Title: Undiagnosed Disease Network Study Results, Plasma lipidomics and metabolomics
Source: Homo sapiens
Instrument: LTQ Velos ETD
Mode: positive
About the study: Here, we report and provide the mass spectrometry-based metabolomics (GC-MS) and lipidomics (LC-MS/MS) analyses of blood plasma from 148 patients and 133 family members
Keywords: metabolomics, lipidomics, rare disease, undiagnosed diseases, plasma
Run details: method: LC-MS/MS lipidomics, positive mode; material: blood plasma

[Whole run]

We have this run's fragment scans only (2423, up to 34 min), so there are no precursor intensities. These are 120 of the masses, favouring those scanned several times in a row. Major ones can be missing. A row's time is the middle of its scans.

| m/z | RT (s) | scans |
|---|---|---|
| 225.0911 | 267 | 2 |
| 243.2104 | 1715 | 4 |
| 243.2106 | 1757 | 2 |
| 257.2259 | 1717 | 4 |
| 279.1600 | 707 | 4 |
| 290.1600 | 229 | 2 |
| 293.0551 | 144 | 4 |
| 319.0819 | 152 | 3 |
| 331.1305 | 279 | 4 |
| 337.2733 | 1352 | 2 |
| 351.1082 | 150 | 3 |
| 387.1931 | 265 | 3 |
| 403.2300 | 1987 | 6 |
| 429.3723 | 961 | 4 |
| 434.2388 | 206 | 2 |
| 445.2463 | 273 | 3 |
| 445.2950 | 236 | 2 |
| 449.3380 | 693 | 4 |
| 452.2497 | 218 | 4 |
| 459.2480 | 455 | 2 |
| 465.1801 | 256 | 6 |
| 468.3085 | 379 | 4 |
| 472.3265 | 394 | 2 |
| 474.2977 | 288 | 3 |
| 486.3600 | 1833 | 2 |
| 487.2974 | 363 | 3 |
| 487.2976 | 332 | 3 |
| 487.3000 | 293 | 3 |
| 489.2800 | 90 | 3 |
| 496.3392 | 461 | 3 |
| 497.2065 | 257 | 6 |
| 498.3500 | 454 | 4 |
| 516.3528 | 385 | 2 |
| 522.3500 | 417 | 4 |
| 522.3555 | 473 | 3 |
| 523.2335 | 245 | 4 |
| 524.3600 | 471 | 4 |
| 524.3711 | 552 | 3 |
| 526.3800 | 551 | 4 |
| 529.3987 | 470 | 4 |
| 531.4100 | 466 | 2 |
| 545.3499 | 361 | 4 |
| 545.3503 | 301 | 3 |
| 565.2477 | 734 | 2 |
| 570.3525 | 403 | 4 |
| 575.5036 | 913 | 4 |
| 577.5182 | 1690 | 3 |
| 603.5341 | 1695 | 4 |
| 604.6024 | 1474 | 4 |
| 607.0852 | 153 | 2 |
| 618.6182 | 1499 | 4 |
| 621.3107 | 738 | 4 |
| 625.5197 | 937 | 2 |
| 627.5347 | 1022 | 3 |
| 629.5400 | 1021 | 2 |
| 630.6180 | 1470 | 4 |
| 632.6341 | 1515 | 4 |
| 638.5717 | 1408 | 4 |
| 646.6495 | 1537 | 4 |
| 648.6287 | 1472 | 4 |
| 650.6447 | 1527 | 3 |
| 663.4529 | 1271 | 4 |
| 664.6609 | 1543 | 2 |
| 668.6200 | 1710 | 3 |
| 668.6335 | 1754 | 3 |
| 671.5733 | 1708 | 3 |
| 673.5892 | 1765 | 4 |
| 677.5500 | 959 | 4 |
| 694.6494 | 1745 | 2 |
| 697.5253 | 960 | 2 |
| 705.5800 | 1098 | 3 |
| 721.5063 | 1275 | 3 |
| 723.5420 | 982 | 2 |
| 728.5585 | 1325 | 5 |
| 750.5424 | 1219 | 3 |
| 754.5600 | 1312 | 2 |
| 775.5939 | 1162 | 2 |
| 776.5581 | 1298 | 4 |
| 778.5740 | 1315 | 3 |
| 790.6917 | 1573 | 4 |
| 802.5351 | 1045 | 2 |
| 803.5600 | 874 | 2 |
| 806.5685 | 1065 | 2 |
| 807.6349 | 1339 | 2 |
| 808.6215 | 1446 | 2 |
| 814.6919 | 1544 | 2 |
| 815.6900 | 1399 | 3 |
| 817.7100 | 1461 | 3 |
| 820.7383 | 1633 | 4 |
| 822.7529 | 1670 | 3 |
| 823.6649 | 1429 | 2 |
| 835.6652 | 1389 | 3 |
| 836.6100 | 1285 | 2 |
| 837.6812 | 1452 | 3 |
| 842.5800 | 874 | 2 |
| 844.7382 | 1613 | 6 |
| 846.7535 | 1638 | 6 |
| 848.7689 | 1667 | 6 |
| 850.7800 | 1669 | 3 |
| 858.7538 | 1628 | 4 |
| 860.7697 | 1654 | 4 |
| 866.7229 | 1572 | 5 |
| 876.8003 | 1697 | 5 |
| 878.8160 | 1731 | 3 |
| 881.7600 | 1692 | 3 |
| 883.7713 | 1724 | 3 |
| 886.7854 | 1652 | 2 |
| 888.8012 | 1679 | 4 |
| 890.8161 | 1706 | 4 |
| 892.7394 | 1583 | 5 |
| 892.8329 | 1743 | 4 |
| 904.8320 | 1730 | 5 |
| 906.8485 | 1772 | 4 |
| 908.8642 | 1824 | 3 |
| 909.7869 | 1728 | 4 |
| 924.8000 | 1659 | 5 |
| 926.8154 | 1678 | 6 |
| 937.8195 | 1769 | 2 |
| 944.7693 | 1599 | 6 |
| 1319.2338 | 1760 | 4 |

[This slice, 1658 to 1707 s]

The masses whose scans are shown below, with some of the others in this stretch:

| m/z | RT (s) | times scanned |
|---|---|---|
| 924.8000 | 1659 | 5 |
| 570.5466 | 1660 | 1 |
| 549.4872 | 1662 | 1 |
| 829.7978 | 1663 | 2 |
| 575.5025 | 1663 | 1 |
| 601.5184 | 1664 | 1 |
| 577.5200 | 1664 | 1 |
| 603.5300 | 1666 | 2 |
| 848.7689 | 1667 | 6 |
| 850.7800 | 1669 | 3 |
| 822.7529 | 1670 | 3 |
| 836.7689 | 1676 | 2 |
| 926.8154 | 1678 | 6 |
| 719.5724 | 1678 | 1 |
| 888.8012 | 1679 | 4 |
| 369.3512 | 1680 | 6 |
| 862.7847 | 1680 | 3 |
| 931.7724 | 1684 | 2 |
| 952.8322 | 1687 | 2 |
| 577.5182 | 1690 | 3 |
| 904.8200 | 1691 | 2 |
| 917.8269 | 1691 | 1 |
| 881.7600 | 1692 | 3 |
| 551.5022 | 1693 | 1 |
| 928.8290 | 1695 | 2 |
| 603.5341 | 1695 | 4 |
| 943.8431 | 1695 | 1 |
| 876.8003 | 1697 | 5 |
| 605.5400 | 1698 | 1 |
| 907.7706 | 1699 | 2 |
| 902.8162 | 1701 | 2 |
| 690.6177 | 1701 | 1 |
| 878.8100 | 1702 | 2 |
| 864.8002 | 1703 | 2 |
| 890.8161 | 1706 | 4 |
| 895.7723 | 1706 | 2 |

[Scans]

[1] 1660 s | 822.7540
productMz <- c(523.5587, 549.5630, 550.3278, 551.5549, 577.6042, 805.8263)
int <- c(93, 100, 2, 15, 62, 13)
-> Ion formula C51H100NO6+; adduct and structure open. A better scan would help confirm this.

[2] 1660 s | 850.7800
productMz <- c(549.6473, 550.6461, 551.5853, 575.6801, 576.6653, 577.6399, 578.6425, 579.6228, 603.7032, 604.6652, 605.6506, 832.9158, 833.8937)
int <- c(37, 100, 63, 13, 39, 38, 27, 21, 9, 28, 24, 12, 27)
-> Best ion formula, uncertain: C53H102NO6+. The selected precursor is its M+2 isotope peak.

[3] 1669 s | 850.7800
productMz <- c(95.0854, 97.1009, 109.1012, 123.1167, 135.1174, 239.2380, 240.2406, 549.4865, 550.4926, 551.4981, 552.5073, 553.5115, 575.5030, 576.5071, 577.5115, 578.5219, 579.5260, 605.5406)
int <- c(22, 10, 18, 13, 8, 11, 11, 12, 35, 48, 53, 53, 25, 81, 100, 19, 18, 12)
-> Best ion formula, uncertain: C53H102NO6+. The selected precursor is its M+2 isotope peak.

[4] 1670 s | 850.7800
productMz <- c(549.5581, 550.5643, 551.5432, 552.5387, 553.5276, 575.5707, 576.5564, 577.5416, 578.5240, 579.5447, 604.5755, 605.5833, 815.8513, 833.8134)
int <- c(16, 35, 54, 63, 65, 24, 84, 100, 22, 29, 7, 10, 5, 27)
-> Best ion formula, uncertain: C53H102NO6+. The selected precursor is its M+2 isotope peak.

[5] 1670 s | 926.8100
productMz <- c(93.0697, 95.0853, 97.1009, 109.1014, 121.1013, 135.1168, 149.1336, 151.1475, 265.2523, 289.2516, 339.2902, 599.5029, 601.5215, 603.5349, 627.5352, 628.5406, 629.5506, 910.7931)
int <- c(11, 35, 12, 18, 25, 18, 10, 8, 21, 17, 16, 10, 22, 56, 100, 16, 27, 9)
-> Best ion formula, uncertain: C59H106NO6+.

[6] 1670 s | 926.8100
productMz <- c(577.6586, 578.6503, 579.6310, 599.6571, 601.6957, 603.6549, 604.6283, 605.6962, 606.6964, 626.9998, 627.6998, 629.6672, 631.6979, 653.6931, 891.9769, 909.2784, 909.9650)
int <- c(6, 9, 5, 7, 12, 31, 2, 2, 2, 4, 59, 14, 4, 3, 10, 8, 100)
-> Best ion formula, uncertain: C59H106NO6+. The selected precursor is its M+2 isotope peak.

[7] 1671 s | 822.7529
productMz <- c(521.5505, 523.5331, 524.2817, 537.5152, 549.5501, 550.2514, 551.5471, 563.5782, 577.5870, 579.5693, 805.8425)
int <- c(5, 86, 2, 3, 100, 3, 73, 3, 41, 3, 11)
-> Best ion formula, uncertain: C51H100NO6+. A better scan would help confirm this.

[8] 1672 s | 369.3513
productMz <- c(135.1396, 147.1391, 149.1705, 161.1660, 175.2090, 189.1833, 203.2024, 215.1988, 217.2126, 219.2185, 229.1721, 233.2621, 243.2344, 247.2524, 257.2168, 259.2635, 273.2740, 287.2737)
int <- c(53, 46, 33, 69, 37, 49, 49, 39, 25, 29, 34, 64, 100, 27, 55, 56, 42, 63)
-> Ion formula C27H45+; adduct and structure open. A better scan would help confirm this. Some main peaks are unassigned, so the spectrum may be mixed.

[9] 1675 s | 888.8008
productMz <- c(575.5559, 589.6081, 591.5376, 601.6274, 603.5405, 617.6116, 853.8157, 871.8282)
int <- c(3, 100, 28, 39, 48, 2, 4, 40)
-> Ion formula C56H106NO6+; adduct and structure open.

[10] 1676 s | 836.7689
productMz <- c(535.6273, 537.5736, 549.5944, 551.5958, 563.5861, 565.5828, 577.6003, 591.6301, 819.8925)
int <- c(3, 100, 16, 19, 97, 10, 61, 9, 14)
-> Ion formula C52H102NO6+; adduct and structure open. A better scan would help confirm this.

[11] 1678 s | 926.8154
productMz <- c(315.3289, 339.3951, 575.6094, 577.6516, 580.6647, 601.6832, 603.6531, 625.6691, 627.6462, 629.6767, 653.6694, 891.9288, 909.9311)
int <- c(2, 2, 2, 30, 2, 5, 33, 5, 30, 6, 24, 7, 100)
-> Ion formula C59H108NO6+; adduct and structure open. A better scan would help confirm this.

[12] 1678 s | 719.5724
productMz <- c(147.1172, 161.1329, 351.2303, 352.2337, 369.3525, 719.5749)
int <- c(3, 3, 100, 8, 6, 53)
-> Probably CE 22:6, C49H76O2, as [M+Na]+.
Assigned peaks:
- 351.2303 C22H32NaO2+
- 369.3525 C27H45+
- 719.5749 precursor

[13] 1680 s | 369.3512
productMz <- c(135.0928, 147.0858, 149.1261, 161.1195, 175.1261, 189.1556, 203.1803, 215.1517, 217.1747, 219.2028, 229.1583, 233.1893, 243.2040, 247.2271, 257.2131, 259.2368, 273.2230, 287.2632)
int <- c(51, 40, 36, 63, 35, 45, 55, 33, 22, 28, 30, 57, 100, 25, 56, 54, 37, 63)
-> Best ion formula, uncertain: C27H45+. A better scan would help confirm this. Some main peaks are unassigned, so the spectrum may be mixed.

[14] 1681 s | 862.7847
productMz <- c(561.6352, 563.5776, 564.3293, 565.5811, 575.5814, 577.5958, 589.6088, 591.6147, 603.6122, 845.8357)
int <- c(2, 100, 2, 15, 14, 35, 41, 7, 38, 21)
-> Best ion formula, uncertain: C54H104NO6+.

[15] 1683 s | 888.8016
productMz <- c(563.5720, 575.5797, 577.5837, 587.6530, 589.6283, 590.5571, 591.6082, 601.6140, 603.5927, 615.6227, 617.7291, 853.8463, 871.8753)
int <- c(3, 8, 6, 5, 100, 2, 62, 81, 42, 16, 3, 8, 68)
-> Best ion formula, uncertain: C56H106NO6+.
Assigned peaks:
- 589.6283 C41H81O+
- 591.6082 C40H79O2+

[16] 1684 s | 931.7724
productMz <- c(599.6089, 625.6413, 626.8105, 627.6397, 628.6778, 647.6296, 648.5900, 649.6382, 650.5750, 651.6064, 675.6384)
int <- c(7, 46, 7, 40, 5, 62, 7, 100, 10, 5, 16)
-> Ion formula C59H104NaO6+; adduct and structure open. A better scan would help confirm this.

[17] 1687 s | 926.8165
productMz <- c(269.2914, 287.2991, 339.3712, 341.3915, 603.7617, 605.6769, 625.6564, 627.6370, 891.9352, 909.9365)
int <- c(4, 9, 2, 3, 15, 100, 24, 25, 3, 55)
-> Best ion formula, uncertain: C59H108NO6+.

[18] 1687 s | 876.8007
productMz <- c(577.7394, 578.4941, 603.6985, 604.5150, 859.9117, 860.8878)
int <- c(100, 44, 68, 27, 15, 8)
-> Best ion formula, uncertain: C55H106NO6+.

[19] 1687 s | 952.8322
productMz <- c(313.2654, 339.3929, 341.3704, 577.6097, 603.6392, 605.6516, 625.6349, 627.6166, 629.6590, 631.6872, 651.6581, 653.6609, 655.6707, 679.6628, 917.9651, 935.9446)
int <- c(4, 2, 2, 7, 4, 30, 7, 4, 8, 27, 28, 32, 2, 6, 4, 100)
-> Best ion formula, uncertain: C61H110NO6+.

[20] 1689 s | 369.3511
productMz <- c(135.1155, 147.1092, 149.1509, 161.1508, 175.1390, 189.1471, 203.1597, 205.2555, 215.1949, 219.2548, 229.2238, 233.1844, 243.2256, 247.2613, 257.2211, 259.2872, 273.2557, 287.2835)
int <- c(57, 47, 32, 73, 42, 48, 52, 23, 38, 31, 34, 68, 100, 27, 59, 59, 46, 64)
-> Best ion formula, uncertain: C27H45+. A better scan would help confirm this. Some main peaks are unassigned, so the spectrum may be mixed.

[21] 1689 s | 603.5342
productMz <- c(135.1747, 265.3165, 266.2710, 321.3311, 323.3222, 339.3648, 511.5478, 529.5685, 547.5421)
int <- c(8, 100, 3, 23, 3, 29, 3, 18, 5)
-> Ion formula C39H71O4+; adduct and structure open. A better scan would help confirm this.

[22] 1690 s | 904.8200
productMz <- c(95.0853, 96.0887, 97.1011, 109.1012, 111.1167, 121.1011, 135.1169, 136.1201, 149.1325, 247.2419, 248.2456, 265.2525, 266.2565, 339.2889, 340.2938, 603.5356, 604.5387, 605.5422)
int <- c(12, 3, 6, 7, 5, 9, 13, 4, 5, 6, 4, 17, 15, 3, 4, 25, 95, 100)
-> Best ion formula, uncertain: C57H108NO6+. The selected precursor is its M+2 isotope peak.

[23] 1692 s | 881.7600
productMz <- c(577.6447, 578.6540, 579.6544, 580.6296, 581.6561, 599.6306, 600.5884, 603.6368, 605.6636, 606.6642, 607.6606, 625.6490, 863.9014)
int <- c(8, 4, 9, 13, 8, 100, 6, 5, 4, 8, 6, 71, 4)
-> Ion formula C55H102NaO6+; adduct and structure open. A better scan would help confirm this.

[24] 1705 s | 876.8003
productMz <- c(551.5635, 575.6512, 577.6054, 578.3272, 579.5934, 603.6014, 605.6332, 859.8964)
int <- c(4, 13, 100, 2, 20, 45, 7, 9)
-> Best ion formula, uncertain: C55H106NO6+. A better scan would help confirm this.

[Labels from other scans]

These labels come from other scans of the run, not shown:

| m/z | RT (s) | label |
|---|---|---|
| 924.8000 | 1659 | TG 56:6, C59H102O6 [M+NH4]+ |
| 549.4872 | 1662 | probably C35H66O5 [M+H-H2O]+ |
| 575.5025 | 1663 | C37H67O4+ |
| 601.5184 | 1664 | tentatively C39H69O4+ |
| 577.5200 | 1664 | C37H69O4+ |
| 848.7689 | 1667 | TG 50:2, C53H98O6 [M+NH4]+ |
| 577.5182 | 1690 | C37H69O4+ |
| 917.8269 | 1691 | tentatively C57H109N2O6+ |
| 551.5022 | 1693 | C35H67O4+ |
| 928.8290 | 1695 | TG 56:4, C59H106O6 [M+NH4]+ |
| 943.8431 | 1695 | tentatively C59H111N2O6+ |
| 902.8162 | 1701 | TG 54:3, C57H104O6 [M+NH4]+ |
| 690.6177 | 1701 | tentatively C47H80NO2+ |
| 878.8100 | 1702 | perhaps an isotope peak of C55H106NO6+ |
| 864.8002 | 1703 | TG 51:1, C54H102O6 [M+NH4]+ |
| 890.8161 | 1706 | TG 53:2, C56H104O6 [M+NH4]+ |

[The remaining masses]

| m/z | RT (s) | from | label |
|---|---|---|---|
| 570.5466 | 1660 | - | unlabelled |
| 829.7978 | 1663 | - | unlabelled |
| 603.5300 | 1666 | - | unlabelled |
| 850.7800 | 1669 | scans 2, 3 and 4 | perhaps an isotope peak of C53H102NO6+ |
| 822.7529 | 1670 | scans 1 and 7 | probably C51H100NO6+ |
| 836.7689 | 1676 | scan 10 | probably C52H102NO6+ |
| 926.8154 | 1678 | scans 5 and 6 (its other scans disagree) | perhaps an isotope peak of C59H106NO6+ |
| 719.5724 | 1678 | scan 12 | likely CE 22:6, C49H76O2 [M+Na]+ |
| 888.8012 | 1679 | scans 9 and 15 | probably C56H106NO6+ |
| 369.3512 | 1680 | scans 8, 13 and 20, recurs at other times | probably C27H45+ (the spectrum may be mixed) (perhaps background, or a peak's tail) |
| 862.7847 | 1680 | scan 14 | tentatively C54H104NO6+ |
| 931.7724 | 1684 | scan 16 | probably C59H104NaO6+ |
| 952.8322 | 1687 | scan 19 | tentatively C61H110NO6+ |
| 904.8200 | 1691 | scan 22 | perhaps an isotope peak of C57H108NO6+ |
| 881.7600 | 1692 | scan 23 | probably C55H102NaO6+ |
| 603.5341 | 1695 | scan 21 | probably C39H71O4+ |
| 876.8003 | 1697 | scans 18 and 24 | tentatively C55H106NO6+ |
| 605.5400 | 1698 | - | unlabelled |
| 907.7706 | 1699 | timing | probably [M+Na]+ of the molecule that gives 902.8162 (TG 54:3) |
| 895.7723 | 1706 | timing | probably [M+Na]+ of the molecule that gives 890.8161 (TG 53:2) |

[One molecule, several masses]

- At 1701 s, 2 masses probably come from one molecule, TG 54:3 (C57H104O6): 902.8162 [M+NH4]+ and 907.7706 [M+Na]+.
- At 1706 s, 2 masses probably come from one molecule, TG 53:2 (C56H104O6): 890.8161 [M+NH4]+ and 895.7723 [M+Na]+.